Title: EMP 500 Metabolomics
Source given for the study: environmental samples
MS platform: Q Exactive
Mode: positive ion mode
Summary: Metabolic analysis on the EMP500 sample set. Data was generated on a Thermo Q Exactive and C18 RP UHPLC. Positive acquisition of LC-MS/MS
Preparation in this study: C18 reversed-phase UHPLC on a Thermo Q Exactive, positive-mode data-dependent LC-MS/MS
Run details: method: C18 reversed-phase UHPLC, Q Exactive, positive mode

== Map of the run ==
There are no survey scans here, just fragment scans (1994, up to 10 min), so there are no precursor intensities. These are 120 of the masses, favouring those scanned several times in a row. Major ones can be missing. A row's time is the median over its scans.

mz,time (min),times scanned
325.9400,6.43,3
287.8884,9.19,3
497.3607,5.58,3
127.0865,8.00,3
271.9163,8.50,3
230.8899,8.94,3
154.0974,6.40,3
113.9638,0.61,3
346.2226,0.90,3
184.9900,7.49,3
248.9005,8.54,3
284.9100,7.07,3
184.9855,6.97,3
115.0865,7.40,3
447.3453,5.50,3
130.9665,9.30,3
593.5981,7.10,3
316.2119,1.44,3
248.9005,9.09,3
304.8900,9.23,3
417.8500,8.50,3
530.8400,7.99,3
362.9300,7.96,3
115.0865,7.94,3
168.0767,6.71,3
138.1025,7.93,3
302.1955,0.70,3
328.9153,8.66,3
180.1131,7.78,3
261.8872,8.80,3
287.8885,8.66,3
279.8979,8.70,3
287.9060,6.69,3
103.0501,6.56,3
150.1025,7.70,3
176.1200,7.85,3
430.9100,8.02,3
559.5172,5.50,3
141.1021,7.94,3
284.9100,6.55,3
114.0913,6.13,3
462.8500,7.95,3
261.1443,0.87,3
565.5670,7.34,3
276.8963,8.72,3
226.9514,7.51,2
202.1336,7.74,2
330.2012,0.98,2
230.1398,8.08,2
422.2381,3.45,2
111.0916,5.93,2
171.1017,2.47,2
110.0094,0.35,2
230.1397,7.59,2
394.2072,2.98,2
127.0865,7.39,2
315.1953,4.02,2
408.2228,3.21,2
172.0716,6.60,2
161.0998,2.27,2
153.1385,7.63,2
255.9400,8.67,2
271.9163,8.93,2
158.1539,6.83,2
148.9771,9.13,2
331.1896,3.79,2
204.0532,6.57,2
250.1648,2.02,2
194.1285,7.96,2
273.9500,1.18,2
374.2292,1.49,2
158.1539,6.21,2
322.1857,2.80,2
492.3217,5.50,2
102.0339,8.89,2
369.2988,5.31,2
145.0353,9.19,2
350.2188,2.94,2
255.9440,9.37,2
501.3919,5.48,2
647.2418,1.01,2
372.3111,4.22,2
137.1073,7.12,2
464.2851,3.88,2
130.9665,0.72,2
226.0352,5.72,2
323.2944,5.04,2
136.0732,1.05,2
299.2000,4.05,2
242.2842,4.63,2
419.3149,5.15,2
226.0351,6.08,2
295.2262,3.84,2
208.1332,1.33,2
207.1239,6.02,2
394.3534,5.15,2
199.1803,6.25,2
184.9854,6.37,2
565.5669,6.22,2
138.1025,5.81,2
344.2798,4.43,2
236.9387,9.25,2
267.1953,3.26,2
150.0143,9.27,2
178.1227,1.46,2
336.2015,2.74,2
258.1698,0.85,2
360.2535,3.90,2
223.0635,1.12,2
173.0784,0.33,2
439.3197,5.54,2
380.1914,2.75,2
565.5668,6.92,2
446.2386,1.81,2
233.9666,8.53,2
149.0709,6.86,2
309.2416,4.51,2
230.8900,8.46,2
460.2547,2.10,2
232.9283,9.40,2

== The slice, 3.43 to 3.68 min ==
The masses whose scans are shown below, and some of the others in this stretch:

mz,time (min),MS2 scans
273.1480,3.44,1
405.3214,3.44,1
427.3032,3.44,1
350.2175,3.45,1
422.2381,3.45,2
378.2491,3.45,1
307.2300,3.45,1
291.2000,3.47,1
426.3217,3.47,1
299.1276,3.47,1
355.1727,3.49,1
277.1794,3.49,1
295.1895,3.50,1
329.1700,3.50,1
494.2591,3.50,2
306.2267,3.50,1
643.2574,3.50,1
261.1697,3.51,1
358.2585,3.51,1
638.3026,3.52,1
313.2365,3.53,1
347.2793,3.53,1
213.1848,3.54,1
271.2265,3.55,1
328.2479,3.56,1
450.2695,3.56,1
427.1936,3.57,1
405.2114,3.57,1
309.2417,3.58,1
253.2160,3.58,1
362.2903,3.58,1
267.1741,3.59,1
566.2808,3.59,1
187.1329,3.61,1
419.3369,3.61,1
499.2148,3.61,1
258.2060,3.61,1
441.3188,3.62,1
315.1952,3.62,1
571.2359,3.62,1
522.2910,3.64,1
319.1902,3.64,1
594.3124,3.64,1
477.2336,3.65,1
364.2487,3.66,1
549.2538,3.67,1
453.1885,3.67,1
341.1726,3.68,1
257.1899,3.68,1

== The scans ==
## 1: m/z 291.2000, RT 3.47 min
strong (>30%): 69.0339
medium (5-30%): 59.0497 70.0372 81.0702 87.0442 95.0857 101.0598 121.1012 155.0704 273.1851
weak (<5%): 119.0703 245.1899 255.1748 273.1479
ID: Small ions: 87.0442 C4H7O2+, 81.0702 C6H9+, 69.0339 C4H5O+, 59.0497 C3H7O+.

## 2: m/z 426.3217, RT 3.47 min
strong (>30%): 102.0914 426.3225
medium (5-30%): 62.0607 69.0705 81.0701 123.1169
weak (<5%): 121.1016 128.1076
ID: Likely formula C24H43NO5 ([M+H]+, ion C24H44NO5+). Estimated probability 0.75.
Annotated peaks: 62.0607 C2H8NO+; 69.0705 C5H9+; 81.0701 C6H9+; 102.0914 C5H12NO+; 121.1016 C9H13+; 123.1169 C9H15+; 128.1076 C7H14NO+; 426.3225 C24H44NO5+ precursor

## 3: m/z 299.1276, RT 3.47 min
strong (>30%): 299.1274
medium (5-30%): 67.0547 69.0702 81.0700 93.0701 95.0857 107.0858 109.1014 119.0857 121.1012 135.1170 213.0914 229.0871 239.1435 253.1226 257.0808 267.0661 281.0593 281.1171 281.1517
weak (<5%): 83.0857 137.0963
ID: Ion formula C18H19O4+; adduct and structure open. May be an in-source fragment. Estimated probability 0.95.
Annotated peaks: 67.0547 C5H7+; 69.0702 C5H9+; 81.0700 C6H9+; 83.0857 C6H11+; 93.0701 C7H9+; 95.0857 C7H11+; 107.0858 C8H11+; 109.1014 C8H13+; 119.0857 C9H11+; 121.1012 C9H13+; 135.1170 C10H15+; 137.0963 C9H13O+; 213.0914 C14H13O2+ (loss of C4H6O2); 229.0871 C14H13O3+ (loss of C4H6O); 253.1226 C17H17O2+ (loss of CH2O2); 257.0808 C15H13O4+ (loss of C3H6); 281.1171 C18H17O3+ (loss of H2O); 299.1274 C18H19O4+ precursor

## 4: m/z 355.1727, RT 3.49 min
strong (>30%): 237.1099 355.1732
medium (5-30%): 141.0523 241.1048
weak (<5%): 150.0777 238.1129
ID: Likely formula C16H28O7 ([M+Na]+, ion C16H28NaO7+). Estimated probability 0.96.
Possible structures for C16H28O7 [M+Na]+ (probability): COC(=O)C(OC(=O)C(OC(=O)C(O)C(C)C)C(C)C)C(C)C 0.09; CCCCC(O)C(=O)OC(=O)C(CCC)OC(=O)C(O)C(C)C 0.03; none of these 0.88
Annotated peaks: 141.0523 C5H10NaO3+; 237.1099 C11H18NaO4+; 241.1048 C10H18NaO5+; 355.1732 C16H28NaO7+ precursor

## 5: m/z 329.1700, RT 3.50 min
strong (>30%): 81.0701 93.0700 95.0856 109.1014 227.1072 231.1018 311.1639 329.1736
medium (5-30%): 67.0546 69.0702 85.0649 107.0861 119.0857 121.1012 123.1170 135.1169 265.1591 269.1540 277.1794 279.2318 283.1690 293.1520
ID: Tentative composition C18H26NaO4+. Another ion of the same compound would help confirm this. Estimated probability 0.55.
Annotated peaks: 67.0546 C5H7+; 69.0702 C5H9+; 81.0701 C6H9+; 85.0649 C5H9O+; 93.0700 C7H9+; 95.0856 C7H11+; 107.0861 C8H11+; 109.1014 C8H13+; 119.0857 C9H11+; 121.1012 C9H13+; 123.1170 C9H15+; 135.1169 C10H15+; 227.1072 C15H15O2+; 231.1018 C14H15O3+; 269.1540 C18H21O2+; 311.1639 C18H24NaO3+ (loss of H2O); 329.1736 C18H26NaO4+ precursor

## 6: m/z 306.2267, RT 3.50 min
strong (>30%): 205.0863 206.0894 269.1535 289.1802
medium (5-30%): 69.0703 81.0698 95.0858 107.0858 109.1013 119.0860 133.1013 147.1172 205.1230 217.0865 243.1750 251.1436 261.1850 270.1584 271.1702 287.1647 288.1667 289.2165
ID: Tentative composition C15H32NO5+. Another ion of the same compound would help confirm this.

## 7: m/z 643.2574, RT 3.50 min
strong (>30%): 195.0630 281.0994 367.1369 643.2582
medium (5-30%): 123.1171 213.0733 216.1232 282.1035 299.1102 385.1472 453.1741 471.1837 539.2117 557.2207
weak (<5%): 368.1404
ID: [M+Na]+ of C28H44O15, probably CC(O)CC(=O)OC(C)CC(=O)OC(C)CC(=O)OC(C)CC(=O)OC(C)CC(=O)OC(C)CC(=O)OC(C)CC(=O)O. Estimated probability 0.80.
Possible structures for C28H44O15 [M+Na]+ (probability): CC(O)CC(=O)OC(C)CC(=O)OC(C)CC(=O)OC(C)CC(=O)OC(C)CC(=O)OC(C)CC(=O)OC(C)CC(=O)O 0.80; none of these 0.20
Annotated peaks: 123.1171 C9H15+; 195.0630 C8H12NaO4+; 213.0733 C8H14NaO5+; 281.0994 C12H18NaO6+; 299.1102 C12H20NaO7+; 385.1472 C16H26NaO9+; 643.2582 C28H44NaO15+ precursor

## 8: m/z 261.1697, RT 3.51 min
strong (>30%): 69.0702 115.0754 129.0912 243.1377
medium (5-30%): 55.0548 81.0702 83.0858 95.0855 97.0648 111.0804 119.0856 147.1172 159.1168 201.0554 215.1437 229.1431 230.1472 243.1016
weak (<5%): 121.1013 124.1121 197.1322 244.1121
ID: Tentative composition C13H25O5+. Estimated probability 0.66.
Annotated peaks: 55.0548 C4H7+; 69.0702 C5H9+; 81.0702 C6H9+; 83.0858 C6H11+; 95.0855 C7H11+; 97.0648 C6H9O+; 111.0804 C7H11O+; 115.0754 C6H11O2+; 119.0856 C9H11+; 121.1013 C9H13+; 129.0912 C7H13O2+; 147.1172 C11H15+; 159.1168 C12H15+; 229.1431 C12H21O4+ (loss of CH4O)

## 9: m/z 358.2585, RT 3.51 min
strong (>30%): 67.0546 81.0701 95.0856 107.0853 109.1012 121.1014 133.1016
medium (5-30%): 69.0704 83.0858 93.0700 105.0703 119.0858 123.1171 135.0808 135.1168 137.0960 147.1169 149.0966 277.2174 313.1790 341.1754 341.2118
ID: Tentative composition C19H36NO5+. Estimated probability 0.86.
Annotated peaks: 67.0546 C5H7+; 69.0704 C5H9+; 81.0701 C6H9+; 83.0858 C6H11+; 93.0700 C7H9+; 95.0856 C7H11+; 105.0703 C8H9+; 107.0853 C8H11+; 109.1012 C8H13+; 119.0858 C9H11+; 121.1014 C9H13+; 123.1171 C9H15+; 133.1016 C10H13+; 135.0808 C9H11O+; 135.1168 C10H15+; 137.0960 C9H13O+; 147.1169 C11H15+; 149.0966 C10H13O+; 277.2174 C18H29O2+

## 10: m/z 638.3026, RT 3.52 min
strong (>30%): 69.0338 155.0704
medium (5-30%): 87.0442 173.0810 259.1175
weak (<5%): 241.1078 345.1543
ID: Elutes with scan 7, and together they fit one molecule, C28H44O15, as [M+Na]+ there and [M+NH4]+ here. [M+NH4]+ of C28H44O15, probably CC(O)CC(=O)OC(C)CC(=O)OC(C)CC(=O)OC(C)CC(=O)OC(C)CC(=O)OC(C)CC(=O)OC(C)CC(=O)O. Estimated probability 0.78.
Possible structures for C28H44O15 [M+NH4]+ (probability): CC(O)CC(=O)OC(C)CC(=O)OC(C)CC(=O)OC(C)CC(=O)OC(C)CC(=O)OC(C)CC(=O)OC(C)CC(=O)O 0.78; none of these 0.22
Annotated peaks: 69.0338 C4H5O+; 87.0442 C4H7O2+; 155.0704 C8H11O3+; 173.0810 C8H13O4+; 241.1078 C12H17O5+; 259.1175 C12H19O6+; 345.1543 C16H25O8+

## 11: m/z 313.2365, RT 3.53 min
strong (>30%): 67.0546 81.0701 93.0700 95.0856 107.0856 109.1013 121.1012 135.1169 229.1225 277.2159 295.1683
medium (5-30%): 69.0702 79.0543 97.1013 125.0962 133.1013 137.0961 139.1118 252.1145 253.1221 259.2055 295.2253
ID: Likely formula C18H32O4 ([M+H]+, ion C18H33O4+). Estimated probability 0.75.
Annotated peaks: 67.0546 C5H7+; 69.0702 C5H9+; 79.0543 C6H7+; 81.0701 C6H9+; 93.0700 C7H9+; 95.0856 C7H11+; 97.1013 C7H13+; 107.0856 C8H11+; 109.1013 C8H13+; 121.1012 C9H13+; 125.0962 C8H13O+; 133.1013 C10H13+; 135.1169 C10H15+; 137.0961 C9H13O+; 139.1118 C9H15O+; 259.2055 C18H27O+ (loss of 3 H2O); 277.2159 C18H29O2+ (loss of 2 H2O); 295.2253 C18H31O3+ (loss of H2O)

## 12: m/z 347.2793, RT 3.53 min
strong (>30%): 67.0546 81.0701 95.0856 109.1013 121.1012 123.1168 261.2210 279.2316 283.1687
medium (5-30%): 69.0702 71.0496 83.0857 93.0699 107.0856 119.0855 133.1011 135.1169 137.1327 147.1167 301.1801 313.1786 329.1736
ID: Likely formula C19H38O5 ([M+H]+, ion C19H39O5+). Estimated probability 0.95. Class: Fatty Acyls.
Possible structures for C19H38O5 [M+H]+ (probability): methyl 9,10,18-trihydroxyoctadecanoate, COC(=O)CCCCCCCC(O)C(O)CCCCCCCCO 0.04; 9,18-dihydroxy-10-methoxyoctadecanoic acid, COC(CCCCCCCCO)C(O)CCCCCCCC(=O)O 0.04; 10,18-dihydroxy-9-methoxyoctadecanoic acid, COC(CCCCCCCC(=O)O)C(O)CCCCCCCCO 0.04; none of these 0.88
Annotated peaks: 67.0546 C5H7+; 69.0702 C5H9+; 71.0496 C4H7O+; 81.0701 C6H9+; 83.0857 C6H11+; 93.0699 C7H9+; 95.0856 C7H11+; 107.0856 C8H11+; 109.1013 C8H13+; 119.0855 C9H11+; 121.1012 C9H13+; 123.1168 C9H15+; 133.1011 C10H13+; 135.1169 C10H15+; 137.1327 C10H17+; 147.1167 C11H15+; 261.2210 C18H29O+; 279.2316 C18H31O2+

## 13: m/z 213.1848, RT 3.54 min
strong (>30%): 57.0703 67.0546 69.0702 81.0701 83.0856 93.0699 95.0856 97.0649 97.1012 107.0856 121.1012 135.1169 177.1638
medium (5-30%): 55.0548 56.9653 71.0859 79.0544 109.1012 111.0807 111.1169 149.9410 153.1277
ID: Ion formula C13H25O2+; adduct and structure open. Estimated probability 1.00.
Possible structures (probability): 13-Hydroxytridecanoic acid, O=C(O)CCCCCCCCCCCCO as [M+H-H2O]+ 0.04; delta-Tridecalactone, CCCCCCCCC1CCCC(=O)O1 as [M+H]+ 0.04; 8-hydroxytridecanoic acid, CCCCCC(O)CCCCCCC(=O)O as [M+H-H2O]+ 0.03; none of these 0.89
Annotated peaks: 55.0548 C4H7+; 57.0703 C4H9+; 67.0546 C5H7+; 69.0702 C5H9+; 71.0859 C5H11+; 79.0544 C6H7+; 81.0701 C6H9+; 83.0856 C6H11+; 93.0699 C7H9+; 95.0856 C7H11+; 97.0649 C6H9O+; 97.1012 C7H13+; 107.0856 C8H11+; 109.1012 C8H13+; 111.0807 C7H11O+; 111.1169 C8H15+; 135.1169 C10H15+; 153.1277 C10H17O+ (loss of C3H8O); 177.1638 C13H21+ (loss of 2 H2O)

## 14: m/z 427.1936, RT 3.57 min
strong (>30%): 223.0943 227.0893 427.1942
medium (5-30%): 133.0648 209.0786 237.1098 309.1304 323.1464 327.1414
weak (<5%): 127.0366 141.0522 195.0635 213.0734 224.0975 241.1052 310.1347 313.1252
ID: Likely formula C19H32O9 ([M+Na]+, ion C19H32NaO9+). Estimated probability 0.97.
Annotated peaks: 127.0366 C4H8NaO3+; 133.0648 C9H9O+; 141.0522 C5H10NaO3+; 195.0635 C8H12NaO4+; 209.0786 C9H14NaO4+; 213.0734 C8H14NaO5+; 223.0943 C10H16NaO4+; 227.0893 C9H16NaO5+; 237.1098 C11H18NaO4+; 241.1052 C10H18NaO5+; 309.1304 C14H22NaO6+; 313.1252 C13H22NaO7+; 323.1464 C15H24NaO6+; 327.1414 C14H24NaO7+; 427.1942 C19H32NaO9+ precursor

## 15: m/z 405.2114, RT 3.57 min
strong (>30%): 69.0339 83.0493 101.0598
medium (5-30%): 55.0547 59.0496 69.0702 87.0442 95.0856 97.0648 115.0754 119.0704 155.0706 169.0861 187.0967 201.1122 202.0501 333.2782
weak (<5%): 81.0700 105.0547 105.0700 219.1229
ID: Appears at about the same time as scan 14, and together they fit one molecule, C19H32O9, as [M+Na]+ there and [M+H]+ here. So this ion is probably C19H33O9+.
Annotated peaks: 55.0547 C4H7+; 59.0496 C3H7O+; 69.0339 C4H5O+; 69.0702 C5H9+; 81.0700 C6H9+; 83.0493 C5H7O+; 87.0442 C4H7O2+; 95.0856 C7H11+; 97.0648 C6H9O+; 101.0598 C5H9O2+; 105.0547 C4H9O3+; 105.0700 C8H9+; 115.0754 C6H11O2+; 119.0704 C5H11O3+; 155.0706 C8H11O3+; 169.0861 C9H13O3+; 187.0967 C9H15O4+; 201.1122 C10H17O4+; 219.1229 C10H19O5+

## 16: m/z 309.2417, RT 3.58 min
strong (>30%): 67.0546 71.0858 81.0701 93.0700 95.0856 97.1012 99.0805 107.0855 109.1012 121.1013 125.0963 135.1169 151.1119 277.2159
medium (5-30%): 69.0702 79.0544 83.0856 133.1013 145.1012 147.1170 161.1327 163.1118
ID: Tentatively the lipid FA 18:3;O methyl ester (C19H32O3, [M+H]+). Estimated probability 0.62.
Annotated peaks: 67.0546 C5H7+; 69.0702 C5H9+; 71.0858 C5H11+; 79.0544 C6H7+; 81.0701 C6H9+; 83.0856 C6H11+; 93.0700 C7H9+; 95.0856 C7H11+; 97.1012 C7H13+; 99.0805 C6H11O+; 107.0855 C8H11+; 109.1012 C8H13+; 121.1013 C9H13+; 125.0963 C8H13O+; 133.1013 C10H13+; 135.1169 C10H15+; 145.1012 C11H13+; 147.1170 C11H15+; 151.1119 C10H15O+; 161.1327 C12H17+; 163.1118 C11H15O+; 277.2159 C18H29O2+ (loss of CH4O)

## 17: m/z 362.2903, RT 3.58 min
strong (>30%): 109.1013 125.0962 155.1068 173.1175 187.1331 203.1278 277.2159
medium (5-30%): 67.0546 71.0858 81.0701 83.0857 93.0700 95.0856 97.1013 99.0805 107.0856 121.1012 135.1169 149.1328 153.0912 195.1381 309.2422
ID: Likely formula C19H36O5 ([M+NH4]+, ion C19H40NO5+). Estimated probability 0.98.
Annotated peaks: 67.0546 C5H7+; 71.0858 C5H11+; 81.0701 C6H9+; 83.0857 C6H11+; 93.0700 C7H9+; 95.0856 C7H11+; 97.1013 C7H13+; 99.0805 C6H11O+; 107.0856 C8H11+; 109.1013 C8H13+; 121.1012 C9H13+; 125.0962 C8H13O+; 135.1169 C10H15+; 149.1328 C11H17+; 153.0912 C9H13O2+; 155.1068 C9H15O2+; 173.1175 C9H17O3+; 187.1331 C10H19O3+; 195.1381 C12H19O2+; 203.1278 C10H19O4+; 277.2159 C18H29O2+; 309.2422 C19H33O3+ (loss of 2 H2O + NH3)

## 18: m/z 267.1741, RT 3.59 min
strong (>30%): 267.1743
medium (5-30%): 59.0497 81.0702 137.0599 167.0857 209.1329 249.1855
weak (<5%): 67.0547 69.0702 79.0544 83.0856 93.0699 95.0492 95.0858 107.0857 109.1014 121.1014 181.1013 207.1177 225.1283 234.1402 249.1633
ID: Ion formula C19H23O+; adduct and structure open. Estimated probability 0.96.
Annotated peaks: 59.0497 C3H7O+; 67.0547 C5H7+; 69.0702 C5H9+; 79.0544 C6H7+; 81.0702 C6H9+; 83.0856 C6H11+; 93.0699 C7H9+; 95.0492 C6H7O+; 95.0858 C7H11+; 107.0857 C8H11+; 109.1014 C8H13+; 121.1014 C9H13+; 167.0857 C13H11+; 181.1013 C14H13+ (loss of C5H10O); 207.1177 C16H15+ (loss of C3H8O); 209.1329 C16H17+ (loss of C3H6O); 225.1283 C16H17O+ (loss of C3H6); 234.1402 C18H18+•; 249.1633 C19H21+ (loss of H2O); 267.1743 C19H23O+ precursor

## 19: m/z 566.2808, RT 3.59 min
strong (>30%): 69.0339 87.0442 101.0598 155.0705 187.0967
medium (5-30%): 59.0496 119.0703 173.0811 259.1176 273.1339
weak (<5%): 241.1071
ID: Tentative composition C25H44NO13+. Estimated probability 0.51.
Annotated peaks: 59.0496 C3H7O+; 69.0339 C4H5O+; 87.0442 C4H7O2+; 101.0598 C5H9O2+; 119.0703 C5H11O3+; 155.0705 C8H11O3+; 173.0811 C8H13O4+; 187.0967 C9H15O4+; 241.1071 C12H17O5+; 259.1176 C12H19O6+; 273.1339 C13H21O6+

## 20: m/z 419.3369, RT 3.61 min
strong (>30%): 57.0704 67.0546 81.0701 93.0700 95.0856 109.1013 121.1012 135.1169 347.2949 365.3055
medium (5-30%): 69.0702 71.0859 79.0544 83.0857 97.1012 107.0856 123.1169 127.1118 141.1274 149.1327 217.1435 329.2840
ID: Tentative composition C23H47O6+. Another ion of the same compound would help confirm this. Estimated probability 0.77.
Annotated peaks: 57.0704 C4H9+; 67.0546 C5H7+; 69.0702 C5H9+; 71.0859 C5H11+; 79.0544 C6H7+; 81.0701 C6H9+; 83.0857 C6H11+; 93.0700 C7H9+; 95.0856 C7H11+; 97.1012 C7H13+; 107.0856 C8H11+; 109.1013 C8H13+; 121.1012 C9H13+; 123.1169 C9H15+; 127.1118 C8H15O+; 135.1169 C10H15+; 141.1274 C9H17O+; 149.1327 C11H17+; 217.1435 C11H21O4+; 329.2840 C23H37O+; 347.2949 C23H39O2+; 365.3055 C23H41O3+ (loss of 3 H2O)

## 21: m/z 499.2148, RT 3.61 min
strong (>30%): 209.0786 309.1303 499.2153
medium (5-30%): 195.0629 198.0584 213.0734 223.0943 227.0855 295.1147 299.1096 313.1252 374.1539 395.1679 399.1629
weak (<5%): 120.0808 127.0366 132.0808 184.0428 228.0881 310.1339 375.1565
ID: Likely formula C22H36O11 ([M+Na]+, ion C22H36NaO11+). Estimated probability 0.97.
Annotated peaks: 127.0366 C4H8NaO3+; 195.0629 C8H12NaO4+; 209.0786 C9H14NaO4+; 213.0734 C8H14NaO5+; 223.0943 C10H16NaO4+; 227.0855 C18H11+; 295.1147 C13H20NaO6+; 299.1096 C12H20NaO7+; 309.1303 C14H22NaO6+; 313.1252 C13H22NaO7+; 395.1679 C18H28NaO8+; 499.2153 C22H36NaO11+ precursor

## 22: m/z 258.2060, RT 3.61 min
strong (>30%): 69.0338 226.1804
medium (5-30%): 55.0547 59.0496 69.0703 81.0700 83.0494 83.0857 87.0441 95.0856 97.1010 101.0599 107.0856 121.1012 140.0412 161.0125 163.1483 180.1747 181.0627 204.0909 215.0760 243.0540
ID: Likely formula C14H27NO3 ([M+H]+, ion C14H28NO3+). Estimated probability 0.88.
Possible structures for C14H27NO3 [M+H]+ (probability): 14-amino-14-oxotetradecanoic acid, NC(=O)CCCCCCCCCCCCC(=O)O (in silico) 0.09; GABA-C10:0, CCCCCCCCCC(=O)NCCCC(=O)O 0.03; none of these 0.88
Annotated peaks: 55.0547 C4H7+; 59.0496 C3H7O+; 69.0338 C4H5O+; 69.0703 C5H9+; 81.0700 C6H9+; 83.0494 C5H7O+; 83.0857 C6H11+; 87.0441 C4H7O2+; 95.0856 C7H11+; 97.1010 C7H13+; 101.0599 C5H9O2+; 107.0856 C8H11+; 121.1012 C9H13+; 163.1483 C12H19+; 180.1747 C12H22N+ (loss of C2H6O3); 226.1804 C13H24NO2+ (loss of CH4O)

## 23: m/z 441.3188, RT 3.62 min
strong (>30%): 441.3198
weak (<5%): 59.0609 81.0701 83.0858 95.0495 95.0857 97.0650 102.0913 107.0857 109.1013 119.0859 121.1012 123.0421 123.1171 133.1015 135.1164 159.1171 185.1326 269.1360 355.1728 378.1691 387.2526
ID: Small ions: 159.1171 C12H15+, 135.1164 C10H15+, 133.1015 C10H13+, 123.1171 C9H15+, 121.1012 C9H13+, 119.0859 C9H11+, 109.1013 C8H13+, 107.0857 C8H11+, 95.0857 C7H11+, 95.0495 C6H7O+, 83.0858 C6H11+, 81.0701 C6H9+, 59.0609 C2H7N2+.

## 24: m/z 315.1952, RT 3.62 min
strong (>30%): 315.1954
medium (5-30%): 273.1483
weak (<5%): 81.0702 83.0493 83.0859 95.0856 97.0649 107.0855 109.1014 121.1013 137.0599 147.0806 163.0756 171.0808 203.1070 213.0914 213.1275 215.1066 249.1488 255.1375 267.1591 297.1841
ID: Likely formula C20H26O3 ([M+H]+, ion C20H27O3+). Estimated probability 0.84.
Possible structures for C20H26O3 [M+H]+ (probability): Mandarone A, CC(C)c1cc2c(cc1O)C1(C)CCC(=O)C(C)(C)C1CC2=O 0.16; C=C1C2CC(=O)c3cc(C(C)C)c(O)cc3C2(C)CCC1(C)O 0.08; CC(C)c1cc2c(cc1O)C1(C)CCCC(C)(C=O)C1CC2=O 0.07; none of these 0.69
Annotated peaks: 81.0702 C6H9+; 83.0493 C5H7O+; 83.0859 C6H11+; 95.0856 C7H11+; 97.0649 C6H9O+; 107.0855 C8H11+; 109.1014 C8H13+; 121.1013 C9H13+; 137.0599 C8H9O2+; 147.0806 C10H11O+; 163.0756 C10H11O2+; 171.0808 C12H11O+; 203.1070 C13H15O2+; 213.0914 C14H13O2+; 213.1275 C15H17O+; 215.1066 C14H15O2+; 249.1488 C15H21O3+ (loss of C5H6); 255.1375 C17H19O2+ (loss of C3H8O); 273.1483 C17H21O3+ (loss of C3H6); 297.1841 C20H25O2+ (loss of H2O); 315.1954 C20H27O3+ precursor

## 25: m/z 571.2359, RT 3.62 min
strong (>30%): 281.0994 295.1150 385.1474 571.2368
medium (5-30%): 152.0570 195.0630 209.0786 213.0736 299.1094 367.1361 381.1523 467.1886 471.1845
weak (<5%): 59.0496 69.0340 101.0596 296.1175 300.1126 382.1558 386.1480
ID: Likely formula C25H40O13 ([M+Na]+, ion C25H40NaO13+). Estimated probability 0.98.
Possible structures for C25H40O13 [M+Na]+ (probability): COC(=O)CC(C)OC(=O)CC(C)OC(=O)CC(C)OC(=O)CC(C)OC(=O)CC(C)OC(=O)CC(C)O (in silico) 0.18; CCC(O)C(=O)OC(CC)C(=O)OC(CC)C(=O)OC(CC)C(=O)OC(CC)C(=O)OC(CC)C(=O)OC 0.04; none of these 0.78
Annotated peaks: 59.0496 C3H7O+; 69.0340 C4H5O+; 101.0596 C5H9O2+; 195.0630 C8H12NaO4+; 209.0786 C9H14NaO4+; 213.0736 C8H14NaO5+; 281.0994 C12H18NaO6+; 295.1150 C13H20NaO6+; 299.1094 C12H20NaO7+; 367.1361 C16H24NaO8+; 381.1523 C17H26NaO8+; 467.1886 C21H32NaO10+; 571.2368 C25H40NaO13+ precursor

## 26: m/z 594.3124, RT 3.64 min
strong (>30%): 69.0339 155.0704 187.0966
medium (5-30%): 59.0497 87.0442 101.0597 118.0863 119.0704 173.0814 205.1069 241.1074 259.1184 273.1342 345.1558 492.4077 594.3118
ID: Likely formula C27H44O13 ([M+NH4]+, ion C27H48NO13+). Estimated probability 0.74.
Possible structures for C27H44O13 [M+NH4]+ (probability): CC(O)CC(=O)OC(C)CC(=O)OC(C)CC(=O)OC(C)CC(=O)OC(C)CC(=O)OC(C)CC(=O)OC(C)C (in silico) 0.12; CCOC(=O)CC(C)OC(=O)CC(C)OC(=O)CC(C)OC(=O)CC(C)OC(=O)CC(C)OC(=O)CC(C)OC (in silico) 0.07; none of these 0.81
Annotated peaks: 59.0497 C3H7O+; 69.0339 C4H5O+; 87.0442 C4H7O2+; 101.0597 C5H9O2+; 119.0704 C5H11O3+; 155.0704 C8H11O3+; 173.0814 C8H13O4+; 187.0966 C9H15O4+; 205.1069 C9H17O5+; 241.1074 C12H17O5+; 259.1184 C12H19O6+; 273.1342 C13H21O6+; 345.1558 C16H25O8+; 594.3118 C27H48NO13+ precursor

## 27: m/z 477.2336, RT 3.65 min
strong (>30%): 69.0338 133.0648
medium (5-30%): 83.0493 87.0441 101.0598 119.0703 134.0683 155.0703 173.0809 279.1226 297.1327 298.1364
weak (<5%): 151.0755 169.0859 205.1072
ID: Elutes with scan 21, and the two masses fit one molecule, C22H36O11, as [M+Na]+ there and [M+H]+ here. So this ion is probably C22H37O11+.
Annotated peaks: 69.0338 C4H5O+; 83.0493 C5H7O+; 87.0441 C4H7O2+; 101.0598 C5H9O2+; 119.0703 C5H11O3+; 133.0648 C9H9O+; 151.0755 C9H11O2+; 155.0703 C8H11O3+; 169.0859 C9H13O3+; 173.0809 C8H13O4+; 205.1072 C9H17O5+; 297.1327 C15H21O6+

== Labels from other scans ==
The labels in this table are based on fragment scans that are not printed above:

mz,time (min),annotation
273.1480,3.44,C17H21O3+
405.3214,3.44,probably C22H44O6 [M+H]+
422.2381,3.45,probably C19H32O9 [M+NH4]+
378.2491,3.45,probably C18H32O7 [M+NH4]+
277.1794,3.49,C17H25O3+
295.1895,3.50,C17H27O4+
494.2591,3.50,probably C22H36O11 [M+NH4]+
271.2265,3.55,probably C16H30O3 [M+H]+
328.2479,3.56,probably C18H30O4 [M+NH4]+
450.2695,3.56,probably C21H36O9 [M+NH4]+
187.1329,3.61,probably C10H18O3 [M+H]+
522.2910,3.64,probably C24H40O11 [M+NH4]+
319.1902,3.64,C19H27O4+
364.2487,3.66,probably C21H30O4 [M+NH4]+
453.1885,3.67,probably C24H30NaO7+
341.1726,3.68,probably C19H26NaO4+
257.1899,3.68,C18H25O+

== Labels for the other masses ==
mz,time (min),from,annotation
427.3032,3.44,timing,probably [M+Na]+ of the molecule that gives 405.3214 (C22H44O6)
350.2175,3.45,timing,probably [M+NH4]+ of the molecule that gives 355.1727 (C16H28O7)
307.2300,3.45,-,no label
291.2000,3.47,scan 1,no label
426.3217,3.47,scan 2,probably C24H43NO5 [M+H]+
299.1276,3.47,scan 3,C18H19O4+
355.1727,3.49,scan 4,probably C16H28O7 [M+Na]+
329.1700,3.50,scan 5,tentatively C18H26NaO4+
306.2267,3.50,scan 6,tentatively C15H32NO5+
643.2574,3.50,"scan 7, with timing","probably [M+Na]+ of the molecule that gives 638.3026 (C28H44O15), usually a lab contaminant"
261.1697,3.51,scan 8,tentatively C13H25O5+
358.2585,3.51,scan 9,tentatively C19H36NO5+
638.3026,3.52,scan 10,"likely CC(O)CC(=O)OC(C)CC(=O)OC(C)CC(=O)OC(C)CC(=O)OC(C)CC(=O)OC(C)CC(=O)OC(C)CC(=O)O, C28H44O15 [M+NH4]+, usually a lab contaminant"
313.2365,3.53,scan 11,probably C18H32O4 [M+H]+
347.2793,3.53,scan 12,probably C19H38O5 [M+H]+
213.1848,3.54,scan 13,C13H25O2+
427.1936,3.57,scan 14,probably C19H32O9 [M+Na]+
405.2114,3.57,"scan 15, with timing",probably [M+H]+ of the molecule that gives 427.1936 (C19H32O9)
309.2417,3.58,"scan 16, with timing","tentatively FA 18:3;O methyl ester, C19H32O3 [M+H]+, though it may just be [M+H-2H2O]+ of the molecule that gives 362.2903 (C19H36O5)"
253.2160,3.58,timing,probably [M+H-H2O]+ of the molecule that gives 271.2265 (C16H30O3)
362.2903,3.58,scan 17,probably C19H36O5 [M+NH4]+
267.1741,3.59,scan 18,C19H23O+
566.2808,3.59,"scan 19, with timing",probably [M+NH4]+ of the molecule that gives 571.2359 (C25H40O13)
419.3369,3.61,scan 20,tentatively C23H47O6+
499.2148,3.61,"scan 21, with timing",probably [M+Na]+ of the molecule that gives 477.2336 (C22H36O11)
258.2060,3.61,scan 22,probably C14H27NO3 [M+H]+
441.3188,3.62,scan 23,no label
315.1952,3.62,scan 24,probably C20H26O3 [M+H]+
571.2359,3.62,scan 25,probably C25H40O13 [M+Na]+
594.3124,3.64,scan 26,probably C27H44O13 [M+NH4]+
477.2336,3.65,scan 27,probably C22H36O11 [M+H]+
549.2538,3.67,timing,probably [M+H]+ of the molecule that gives 571.2359 (C25H40O13)

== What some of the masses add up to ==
- At 3.44 min, 2 masses probably come from one molecule, C22H44O6: 405.3214 [M+H]+ and 427.3032 [M+Na]+.
- At 3.49 min, 2 masses probably come from one molecule, C16H28O7: 355.1727 [M+Na]+ and 350.2175 [M+NH4]+.
- At 3.52 min, 2 masses probably come from one molecule, likely CC(O)CC(=O)OC(C)CC(=O)OC(C)CC(=O)OC(C)CC(=O)OC(C)CC(=O)OC(C)CC(=O)OC(C)CC(=O)O (C28H44O15), usually a lab contaminant: 638.3026 [M+NH4]+ and 643.2574 [M+Na]+.
- At 3.55 min, 2 masses probably come from one molecule, C16H30O3: 271.2265 [M+H]+ and 253.2160 [M+H-H2O]+.
- At 3.57 min, 2 masses probably come from one molecule, C19H32O9: 427.1936 [M+Na]+ and 405.2114 [M+H]+.
- At 3.62 min, 3 masses probably come from one molecule, C25H40O13: 571.2359 [M+Na]+, 549.2538 [M+H]+ and 566.2808 [M+NH4]+.
- At 3.65 min, 2 masses probably come from one molecule, C22H36O11: 477.2336 [M+H]+ and 499.2148 [M+Na]+.